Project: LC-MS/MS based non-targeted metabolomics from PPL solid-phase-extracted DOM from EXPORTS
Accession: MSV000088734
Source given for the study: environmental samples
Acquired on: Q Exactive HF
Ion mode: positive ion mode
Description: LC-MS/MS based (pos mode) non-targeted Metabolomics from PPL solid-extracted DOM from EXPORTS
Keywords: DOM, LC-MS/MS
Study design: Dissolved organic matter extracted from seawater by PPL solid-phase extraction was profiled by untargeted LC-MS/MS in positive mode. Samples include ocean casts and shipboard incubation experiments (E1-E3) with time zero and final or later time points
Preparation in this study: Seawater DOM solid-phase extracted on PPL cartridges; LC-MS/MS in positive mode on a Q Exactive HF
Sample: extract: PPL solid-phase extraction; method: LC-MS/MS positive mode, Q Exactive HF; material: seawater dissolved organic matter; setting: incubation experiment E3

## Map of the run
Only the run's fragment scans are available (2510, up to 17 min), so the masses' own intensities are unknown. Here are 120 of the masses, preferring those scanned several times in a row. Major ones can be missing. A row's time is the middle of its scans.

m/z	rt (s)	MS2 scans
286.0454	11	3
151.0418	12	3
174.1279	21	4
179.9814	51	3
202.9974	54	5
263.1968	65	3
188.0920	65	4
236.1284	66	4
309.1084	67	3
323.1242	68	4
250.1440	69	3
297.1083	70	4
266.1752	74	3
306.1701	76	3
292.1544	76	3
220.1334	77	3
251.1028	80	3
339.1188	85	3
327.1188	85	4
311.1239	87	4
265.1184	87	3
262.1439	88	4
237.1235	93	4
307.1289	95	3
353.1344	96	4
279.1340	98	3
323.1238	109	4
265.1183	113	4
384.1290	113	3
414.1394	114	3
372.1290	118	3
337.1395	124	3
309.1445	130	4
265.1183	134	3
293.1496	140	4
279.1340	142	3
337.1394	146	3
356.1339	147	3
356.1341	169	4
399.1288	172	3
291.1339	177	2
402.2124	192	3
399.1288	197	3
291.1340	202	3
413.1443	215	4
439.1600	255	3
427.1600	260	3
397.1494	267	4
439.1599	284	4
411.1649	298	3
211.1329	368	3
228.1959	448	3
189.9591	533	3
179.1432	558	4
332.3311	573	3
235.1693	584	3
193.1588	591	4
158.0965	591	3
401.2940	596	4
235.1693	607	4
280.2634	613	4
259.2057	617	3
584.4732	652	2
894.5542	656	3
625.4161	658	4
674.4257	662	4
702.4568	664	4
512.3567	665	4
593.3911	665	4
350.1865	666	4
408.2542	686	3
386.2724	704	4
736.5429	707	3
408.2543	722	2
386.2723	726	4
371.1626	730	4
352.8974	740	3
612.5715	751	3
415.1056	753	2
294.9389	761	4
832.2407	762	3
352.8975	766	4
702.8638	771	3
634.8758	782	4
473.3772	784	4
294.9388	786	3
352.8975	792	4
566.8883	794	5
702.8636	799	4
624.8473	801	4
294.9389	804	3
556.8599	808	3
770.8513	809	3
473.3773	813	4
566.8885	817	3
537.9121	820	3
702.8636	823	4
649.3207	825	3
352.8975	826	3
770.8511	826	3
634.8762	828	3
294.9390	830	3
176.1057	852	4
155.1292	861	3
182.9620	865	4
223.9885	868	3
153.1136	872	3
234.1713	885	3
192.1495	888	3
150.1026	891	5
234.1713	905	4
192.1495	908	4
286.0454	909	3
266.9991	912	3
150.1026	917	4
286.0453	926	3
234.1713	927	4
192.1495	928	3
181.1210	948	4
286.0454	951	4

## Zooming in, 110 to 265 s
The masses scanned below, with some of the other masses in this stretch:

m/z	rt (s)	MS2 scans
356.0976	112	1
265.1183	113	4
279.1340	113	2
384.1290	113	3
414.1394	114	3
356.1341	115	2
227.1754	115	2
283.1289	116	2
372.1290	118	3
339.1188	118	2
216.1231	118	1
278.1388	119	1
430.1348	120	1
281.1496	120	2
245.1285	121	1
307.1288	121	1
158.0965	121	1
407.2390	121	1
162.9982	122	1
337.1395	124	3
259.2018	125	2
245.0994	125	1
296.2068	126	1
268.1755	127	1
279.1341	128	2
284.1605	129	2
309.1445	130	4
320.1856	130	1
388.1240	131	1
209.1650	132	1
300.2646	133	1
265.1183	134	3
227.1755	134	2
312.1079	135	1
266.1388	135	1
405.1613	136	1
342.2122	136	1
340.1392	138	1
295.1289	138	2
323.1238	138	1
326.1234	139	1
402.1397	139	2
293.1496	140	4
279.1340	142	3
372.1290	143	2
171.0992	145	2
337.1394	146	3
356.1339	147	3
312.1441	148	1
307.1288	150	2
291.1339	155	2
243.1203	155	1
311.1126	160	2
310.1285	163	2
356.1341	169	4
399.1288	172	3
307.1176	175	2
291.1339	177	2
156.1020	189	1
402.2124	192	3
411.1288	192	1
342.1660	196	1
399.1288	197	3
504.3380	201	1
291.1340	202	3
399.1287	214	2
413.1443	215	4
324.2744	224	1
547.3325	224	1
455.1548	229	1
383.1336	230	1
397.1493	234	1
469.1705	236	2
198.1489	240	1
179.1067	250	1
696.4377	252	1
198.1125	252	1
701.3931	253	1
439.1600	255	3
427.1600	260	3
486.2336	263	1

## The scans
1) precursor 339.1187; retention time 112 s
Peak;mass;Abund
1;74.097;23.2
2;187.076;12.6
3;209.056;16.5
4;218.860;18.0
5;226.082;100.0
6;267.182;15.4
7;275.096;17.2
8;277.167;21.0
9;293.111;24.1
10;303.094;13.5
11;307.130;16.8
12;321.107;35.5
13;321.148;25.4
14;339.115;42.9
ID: Tentative composition C15H19N2O7+. This scan alone may not settle the call.

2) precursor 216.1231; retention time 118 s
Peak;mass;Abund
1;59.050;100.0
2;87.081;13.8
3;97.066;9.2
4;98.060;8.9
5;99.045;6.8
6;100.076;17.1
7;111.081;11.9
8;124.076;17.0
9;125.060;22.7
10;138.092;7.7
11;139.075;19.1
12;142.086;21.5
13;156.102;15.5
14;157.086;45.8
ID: Assigned ions: 157.086 C8H13O3+, 142.086 C7H12NO2+, 139.075 C8H11O2+, 125.060 C7H9O2+, 100.076 C5H10NO+, 59.050 C3H7O+. C10H18NO4+; most likely C10H17NO4 as [M+H]+. No structure assigned. Confidence 0.84.

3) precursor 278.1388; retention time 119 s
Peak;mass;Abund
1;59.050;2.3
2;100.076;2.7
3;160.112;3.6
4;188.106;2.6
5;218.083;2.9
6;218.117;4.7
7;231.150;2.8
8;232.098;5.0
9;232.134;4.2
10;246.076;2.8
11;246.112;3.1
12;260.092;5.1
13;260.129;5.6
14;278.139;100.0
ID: C15H20NO4+; most likely C15H19NO4 as [M+H]+. No structure assigned. Confidence 0.81.

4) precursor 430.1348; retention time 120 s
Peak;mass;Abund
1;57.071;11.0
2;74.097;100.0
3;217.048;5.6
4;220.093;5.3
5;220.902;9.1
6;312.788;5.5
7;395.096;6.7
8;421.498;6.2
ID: Tentative composition C22H25ClN3O2S+. This scan alone may not settle the call. Confidence 0.75.

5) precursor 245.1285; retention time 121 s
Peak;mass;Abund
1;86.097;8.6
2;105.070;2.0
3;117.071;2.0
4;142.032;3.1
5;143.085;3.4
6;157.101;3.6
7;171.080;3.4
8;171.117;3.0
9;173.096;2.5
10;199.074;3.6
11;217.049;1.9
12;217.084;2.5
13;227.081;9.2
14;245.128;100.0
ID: Tentative composition C14H17N2O2+. May be an in-source fragment.

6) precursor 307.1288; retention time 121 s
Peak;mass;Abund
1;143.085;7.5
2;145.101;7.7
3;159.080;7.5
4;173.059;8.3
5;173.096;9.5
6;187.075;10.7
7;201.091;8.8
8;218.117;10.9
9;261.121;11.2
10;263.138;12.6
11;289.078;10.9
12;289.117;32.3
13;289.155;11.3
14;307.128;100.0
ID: No annotation.

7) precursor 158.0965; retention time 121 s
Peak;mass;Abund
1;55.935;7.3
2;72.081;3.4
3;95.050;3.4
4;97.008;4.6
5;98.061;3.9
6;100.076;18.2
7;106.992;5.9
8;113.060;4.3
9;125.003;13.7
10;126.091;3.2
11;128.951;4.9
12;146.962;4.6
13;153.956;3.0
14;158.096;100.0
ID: Tentative composition C11H12N+. This ion alone may not settle the call.

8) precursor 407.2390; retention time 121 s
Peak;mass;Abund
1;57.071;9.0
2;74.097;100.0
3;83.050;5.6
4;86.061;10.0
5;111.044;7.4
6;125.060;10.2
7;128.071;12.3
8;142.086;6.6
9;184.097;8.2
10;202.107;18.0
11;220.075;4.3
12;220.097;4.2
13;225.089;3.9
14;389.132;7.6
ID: Tentative composition C18H35N2O8+. This ion alone may not settle the call. Confidence 0.55.

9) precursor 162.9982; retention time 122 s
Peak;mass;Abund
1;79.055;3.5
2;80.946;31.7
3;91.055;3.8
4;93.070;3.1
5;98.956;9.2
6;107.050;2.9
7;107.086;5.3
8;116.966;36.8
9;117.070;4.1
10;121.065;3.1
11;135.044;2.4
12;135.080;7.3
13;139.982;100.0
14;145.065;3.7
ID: Likely inorganic or metal-containing ion. This scan alone may not settle the call. Confidence 0.78.

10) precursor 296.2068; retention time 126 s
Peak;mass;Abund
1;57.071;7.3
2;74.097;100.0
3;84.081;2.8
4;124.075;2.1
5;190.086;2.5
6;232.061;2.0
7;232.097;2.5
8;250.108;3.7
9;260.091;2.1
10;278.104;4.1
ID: Candidate ion formulas, none certain: C13H30NO6+, score 0.51. Fragments with one fitting formula: 74.097 C4H12N+, 57.071 C4H9+.

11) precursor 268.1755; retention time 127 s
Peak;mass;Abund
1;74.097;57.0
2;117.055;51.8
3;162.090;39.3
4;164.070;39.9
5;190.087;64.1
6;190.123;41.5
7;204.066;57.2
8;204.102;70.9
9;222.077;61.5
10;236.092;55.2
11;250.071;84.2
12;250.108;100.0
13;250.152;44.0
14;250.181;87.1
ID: Tentative composition C11H26NO6+. The call may need more than this one scan.

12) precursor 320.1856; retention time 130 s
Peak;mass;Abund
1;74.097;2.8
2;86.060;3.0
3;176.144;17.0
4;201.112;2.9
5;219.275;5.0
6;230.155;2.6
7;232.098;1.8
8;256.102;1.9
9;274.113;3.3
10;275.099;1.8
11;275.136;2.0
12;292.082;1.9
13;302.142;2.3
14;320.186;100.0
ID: Peaks explained: 232.098 C13H14NO3+, 230.155 C15H20NO+, 201.112 C10H17O4+, 176.144 C12H18N+, 86.060 C4H8NO+, 74.097 C4H12N+. C18H26NO4+; most likely C18H25NO4 as [M+H]+. No structure assigned. Confidence 0.78.

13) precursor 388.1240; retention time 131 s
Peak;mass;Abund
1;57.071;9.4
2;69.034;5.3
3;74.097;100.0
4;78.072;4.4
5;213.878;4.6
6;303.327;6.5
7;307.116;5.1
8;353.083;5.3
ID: Tentative composition C16H22NO10+. This ion alone may not settle the call. Confidence 0.79.

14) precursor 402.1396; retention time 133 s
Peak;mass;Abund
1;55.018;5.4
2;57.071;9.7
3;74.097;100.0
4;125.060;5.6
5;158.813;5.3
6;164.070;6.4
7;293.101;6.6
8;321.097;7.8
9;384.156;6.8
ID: Tentative composition C17H24NO10+. This ion alone may not settle the call. Confidence 0.81.

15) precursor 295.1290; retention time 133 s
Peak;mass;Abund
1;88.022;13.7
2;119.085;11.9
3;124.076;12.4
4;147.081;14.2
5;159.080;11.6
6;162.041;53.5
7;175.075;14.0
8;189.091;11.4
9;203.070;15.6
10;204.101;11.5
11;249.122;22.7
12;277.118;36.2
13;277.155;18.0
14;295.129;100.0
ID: Peaks explained: 203.070 C12H11O3+, 175.075 C11H11O2+, 162.041 C5H8NO5+, 147.081 C10H11O+. Likely NC(=O)CCC(NC(Cc1ccccc1)C(=O)O)C(=O)O (C14H18N2O5, [M+H]+). Confidence 0.75.
Ranked candidates for C14H18N2O5 [M+H]+: NC(=O)CCC(NC(Cc1ccccc1)C(=O)O)C(=O)O (75%) | Glutamylphenylalanine, NC(CCC(=O)NC(Cc1ccccc1)C(=O)O)C(=O)O (8%) | something else (17%)

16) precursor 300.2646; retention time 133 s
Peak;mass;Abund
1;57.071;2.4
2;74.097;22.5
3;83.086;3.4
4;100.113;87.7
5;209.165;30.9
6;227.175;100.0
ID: Candidate ion formulas, none certain: C16H34N3O2+, score 0.81. Top candidate: [M+H]+ of C16H33N3O2. If C16H34N3O2+: peaks explained: 227.175 C12H23N2O2+, 100.113 C6H14N+, 74.097 C4H12N+.

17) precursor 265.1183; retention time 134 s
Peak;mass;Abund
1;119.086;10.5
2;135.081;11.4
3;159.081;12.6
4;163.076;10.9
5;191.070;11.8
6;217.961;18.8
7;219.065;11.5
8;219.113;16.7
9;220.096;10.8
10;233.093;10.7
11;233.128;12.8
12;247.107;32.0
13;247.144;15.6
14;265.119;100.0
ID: Fragments: 219.113 C12H15N2O2+, 191.070 C11H11O3+, 159.081 C11H11O+. Ion formula C13H17N2O4+; adduct and structure open. Confidence 1.00.
Ranked candidates for C13H16N2O4 [M+H]+: Phenylacetylglutamine, NC(=O)CCC(NC(=O)Cc1ccccc1)C(=O)O (24%) | COc1ccc(C2=NNC(=O)CC2CO)cc1OC (8%) | something else (68%)

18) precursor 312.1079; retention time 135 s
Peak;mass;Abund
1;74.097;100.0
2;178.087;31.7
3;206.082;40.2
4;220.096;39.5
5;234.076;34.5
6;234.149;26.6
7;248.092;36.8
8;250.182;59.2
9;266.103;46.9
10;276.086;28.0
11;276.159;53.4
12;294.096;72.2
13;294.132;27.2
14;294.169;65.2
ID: C14H18NO7+; most likely C14H17NO7 as [M+H]+. No structure assigned. Confidence 0.82.
Ranked candidates for C14H17NO7 [M+H]+: O=C(O)CCC(NC(Cc1ccc(O)cc1)C(=O)O)C(=O)O (12%) | something else (88%)

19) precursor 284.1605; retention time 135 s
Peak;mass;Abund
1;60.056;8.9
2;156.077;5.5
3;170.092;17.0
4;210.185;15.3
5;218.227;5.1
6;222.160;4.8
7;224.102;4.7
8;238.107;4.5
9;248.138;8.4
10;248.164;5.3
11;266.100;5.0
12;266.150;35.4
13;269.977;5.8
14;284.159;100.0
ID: Neutral losses: H2O to 266.150. Fragments with one fitting formula: 170.092 C7H12N3O2+.

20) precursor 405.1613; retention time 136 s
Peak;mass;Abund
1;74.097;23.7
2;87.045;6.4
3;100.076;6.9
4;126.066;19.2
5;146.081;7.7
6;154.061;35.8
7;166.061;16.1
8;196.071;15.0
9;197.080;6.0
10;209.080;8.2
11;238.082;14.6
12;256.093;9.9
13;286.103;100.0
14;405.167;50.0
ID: Fragments with one fitting formula: 166.061 C7H8N3O2+, 126.066 C5H8N3O+, 100.076 C5H10NO+, 87.045 C4H7O2+, 74.097 C4H12N+.

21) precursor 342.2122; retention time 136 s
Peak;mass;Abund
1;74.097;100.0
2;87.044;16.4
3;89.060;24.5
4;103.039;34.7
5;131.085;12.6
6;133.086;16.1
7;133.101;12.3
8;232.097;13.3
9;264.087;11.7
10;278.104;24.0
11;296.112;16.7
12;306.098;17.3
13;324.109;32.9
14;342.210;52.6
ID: Fragments with one fitting formula: 133.086 C6H13O3+, 103.039 C4H7O3+, 89.060 C4H9O2+, 87.044 C4H7O2+, 74.097 C4H12N+. Often a marker: 133.086 (polyethylene glycol unit), 89.060 (polyethylene glycol unit); isomers are possible.

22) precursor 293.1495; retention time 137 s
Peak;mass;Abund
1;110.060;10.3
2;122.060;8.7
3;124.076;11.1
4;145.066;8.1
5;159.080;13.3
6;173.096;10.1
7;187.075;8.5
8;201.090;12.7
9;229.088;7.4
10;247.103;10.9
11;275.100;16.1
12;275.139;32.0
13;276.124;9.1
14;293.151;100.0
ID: C15H21N2O4+; most likely C15H20N2O4 as [M+H]+. No structure assigned. This scan alone may not settle the call. Confidence 0.76.

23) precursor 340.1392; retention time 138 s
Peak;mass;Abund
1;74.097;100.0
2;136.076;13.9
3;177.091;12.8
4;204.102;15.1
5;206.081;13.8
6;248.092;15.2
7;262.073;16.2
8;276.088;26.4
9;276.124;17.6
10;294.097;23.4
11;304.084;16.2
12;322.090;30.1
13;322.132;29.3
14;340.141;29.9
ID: Fragments: 276.124 C15H18NO4+, 276.088 C14H14NO5+, 74.097 C4H12N+. C16H22NO7+; most likely C16H21NO7 as [M+H]+. No structure assigned. Confidence 0.72.

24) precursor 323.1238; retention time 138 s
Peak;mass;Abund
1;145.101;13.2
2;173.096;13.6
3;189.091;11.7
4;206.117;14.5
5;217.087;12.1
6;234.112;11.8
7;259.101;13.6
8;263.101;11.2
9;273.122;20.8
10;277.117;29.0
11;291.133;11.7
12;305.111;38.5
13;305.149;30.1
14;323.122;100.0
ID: Unknown.

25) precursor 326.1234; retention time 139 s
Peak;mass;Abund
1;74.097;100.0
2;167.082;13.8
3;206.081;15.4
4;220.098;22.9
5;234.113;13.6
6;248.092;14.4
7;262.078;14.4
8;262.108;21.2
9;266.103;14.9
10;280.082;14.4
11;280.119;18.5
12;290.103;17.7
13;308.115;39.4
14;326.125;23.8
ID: Fragments: 290.103 C15H16NO5+, 280.119 C14H18NO5+, 262.108 C14H16NO4+, 220.098 C12H14NO3+, 206.081 C11H12NO3+, 74.097 C4H12N+. C15H20NO7+; most likely C15H19NO7 as [M+H]+. No structure assigned. Confidence 0.86.

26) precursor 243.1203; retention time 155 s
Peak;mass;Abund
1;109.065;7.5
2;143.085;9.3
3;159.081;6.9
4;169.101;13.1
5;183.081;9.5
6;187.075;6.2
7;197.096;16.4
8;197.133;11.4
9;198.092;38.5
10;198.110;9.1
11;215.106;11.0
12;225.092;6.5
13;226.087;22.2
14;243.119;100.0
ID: Fragments with one fitting formula: 169.101 C13H13+.

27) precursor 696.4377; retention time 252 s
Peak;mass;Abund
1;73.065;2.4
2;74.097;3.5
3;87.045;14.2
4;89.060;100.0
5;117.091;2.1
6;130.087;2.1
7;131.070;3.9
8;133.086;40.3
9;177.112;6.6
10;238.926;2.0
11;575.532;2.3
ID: Fragment formulas: 133.086 C6H13O3+, 89.060 C4H9O2+. Likely HO-PEG15-OH, OCCOCCOCCOCCOCCOCCOCCOCCOCCOCCOCCOCCOCCOCCOCCO (C30H62O16, [M+NH4]+). Confidence 0.89. Class: Organooxygen compounds.
Ranked candidates for C30H62O16 [M+NH4]+: HO-PEG15-OH, OCCOCCOCCOCCOCCOCCOCCOCCOCCOCCOCCOCCOCCOCCOCCO (89%) | something else (11%)

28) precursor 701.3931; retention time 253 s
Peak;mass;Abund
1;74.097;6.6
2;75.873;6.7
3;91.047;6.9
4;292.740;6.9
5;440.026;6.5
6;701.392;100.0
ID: Elutes with scan 27, and together they fit one molecule, C30H62O16, as [M+NH4]+ there and [M+Na]+ here. So this ion is probably C30H62NaO16+.

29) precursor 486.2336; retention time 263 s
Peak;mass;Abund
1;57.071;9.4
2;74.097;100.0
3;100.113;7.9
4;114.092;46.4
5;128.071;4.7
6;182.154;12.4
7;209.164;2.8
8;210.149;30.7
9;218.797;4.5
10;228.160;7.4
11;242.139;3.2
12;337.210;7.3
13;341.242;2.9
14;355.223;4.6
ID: Tentative composition C23H36NO10+. The call may need more than this one scan. Confidence 0.61.

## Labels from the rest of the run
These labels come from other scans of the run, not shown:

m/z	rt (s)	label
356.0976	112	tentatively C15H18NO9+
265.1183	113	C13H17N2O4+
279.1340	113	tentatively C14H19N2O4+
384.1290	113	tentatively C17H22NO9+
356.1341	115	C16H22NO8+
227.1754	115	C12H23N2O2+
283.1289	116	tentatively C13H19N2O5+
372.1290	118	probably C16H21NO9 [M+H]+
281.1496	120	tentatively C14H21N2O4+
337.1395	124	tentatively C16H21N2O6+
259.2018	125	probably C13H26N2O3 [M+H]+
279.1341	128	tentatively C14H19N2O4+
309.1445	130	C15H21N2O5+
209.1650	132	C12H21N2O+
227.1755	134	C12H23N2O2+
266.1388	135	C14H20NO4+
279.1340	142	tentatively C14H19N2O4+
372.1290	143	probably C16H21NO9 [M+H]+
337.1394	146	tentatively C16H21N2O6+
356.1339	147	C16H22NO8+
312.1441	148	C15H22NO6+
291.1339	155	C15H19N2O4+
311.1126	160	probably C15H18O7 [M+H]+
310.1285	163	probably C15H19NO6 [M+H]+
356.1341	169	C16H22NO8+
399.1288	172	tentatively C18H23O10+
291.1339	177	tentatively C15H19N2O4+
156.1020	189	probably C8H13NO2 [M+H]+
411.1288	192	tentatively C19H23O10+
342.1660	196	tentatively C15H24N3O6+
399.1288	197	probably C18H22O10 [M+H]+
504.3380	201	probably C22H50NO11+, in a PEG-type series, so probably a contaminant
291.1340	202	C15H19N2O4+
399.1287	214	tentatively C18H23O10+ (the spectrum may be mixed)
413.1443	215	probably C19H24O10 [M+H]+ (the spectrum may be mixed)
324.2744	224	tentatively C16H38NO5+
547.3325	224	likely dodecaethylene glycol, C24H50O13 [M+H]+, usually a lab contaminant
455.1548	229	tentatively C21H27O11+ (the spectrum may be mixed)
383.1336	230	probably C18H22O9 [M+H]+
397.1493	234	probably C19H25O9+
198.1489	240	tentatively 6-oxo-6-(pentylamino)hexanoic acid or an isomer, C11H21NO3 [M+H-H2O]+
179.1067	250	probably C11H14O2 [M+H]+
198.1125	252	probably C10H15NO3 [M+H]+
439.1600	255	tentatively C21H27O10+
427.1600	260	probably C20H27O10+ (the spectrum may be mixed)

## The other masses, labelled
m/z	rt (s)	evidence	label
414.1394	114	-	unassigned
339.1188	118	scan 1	tentatively C15H19N2O7+
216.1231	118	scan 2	probably C10H17NO4 [M+H]+
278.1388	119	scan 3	probably C15H19NO4 [M+H]+
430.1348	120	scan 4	tentatively C22H25ClN3O2S+
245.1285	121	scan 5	tentatively C14H17N2O2+
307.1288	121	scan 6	unassigned
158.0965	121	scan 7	tentatively C11H12N+
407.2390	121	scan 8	tentatively C18H35N2O8+
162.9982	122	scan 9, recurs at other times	probably an inorganic or metal-containing ion (perhaps background, or a peak's tail)
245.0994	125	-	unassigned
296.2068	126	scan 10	unassigned
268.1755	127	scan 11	tentatively C11H26NO6+
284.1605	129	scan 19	unassigned
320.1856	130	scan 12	probably C18H25NO4 [M+H]+
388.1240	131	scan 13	tentatively C16H22NO10+
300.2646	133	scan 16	unassigned
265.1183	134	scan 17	C13H17N2O4+
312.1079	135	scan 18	probably C14H17NO7 [M+H]+
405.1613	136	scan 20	unassigned
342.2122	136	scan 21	unassigned
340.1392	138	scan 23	probably C16H21NO7 [M+H]+
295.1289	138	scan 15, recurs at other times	likely NC(=O)CCC(NC(Cc1ccccc1)C(=O)O)C(=O)O, C14H18N2O5 [M+H]+ (perhaps background, or a peak's tail)
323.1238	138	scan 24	unassigned
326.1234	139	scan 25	probably C15H19NO7 [M+H]+
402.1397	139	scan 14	tentatively C17H24NO10+
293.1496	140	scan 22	probably C15H20N2O4 [M+H]+
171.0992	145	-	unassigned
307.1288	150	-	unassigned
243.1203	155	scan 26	unassigned
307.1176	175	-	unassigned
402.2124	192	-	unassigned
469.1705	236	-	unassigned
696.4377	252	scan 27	likely HO-PEG15-OH, C30H62O16 [M+NH4]+, usually a lab contaminant
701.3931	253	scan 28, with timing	probably [M+Na]+ of the molecule that gives 696.4377 (likely HO-PEG15-OH), usually a lab contaminant
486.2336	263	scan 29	tentatively C23H36NO10+

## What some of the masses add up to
- At 252 s, 2 masses probably come from one molecule, likely HO-PEG15-OH (C30H62O16), usually a lab contaminant: 696.4377 [M+NH4]+ and 701.3931 [M+Na]+.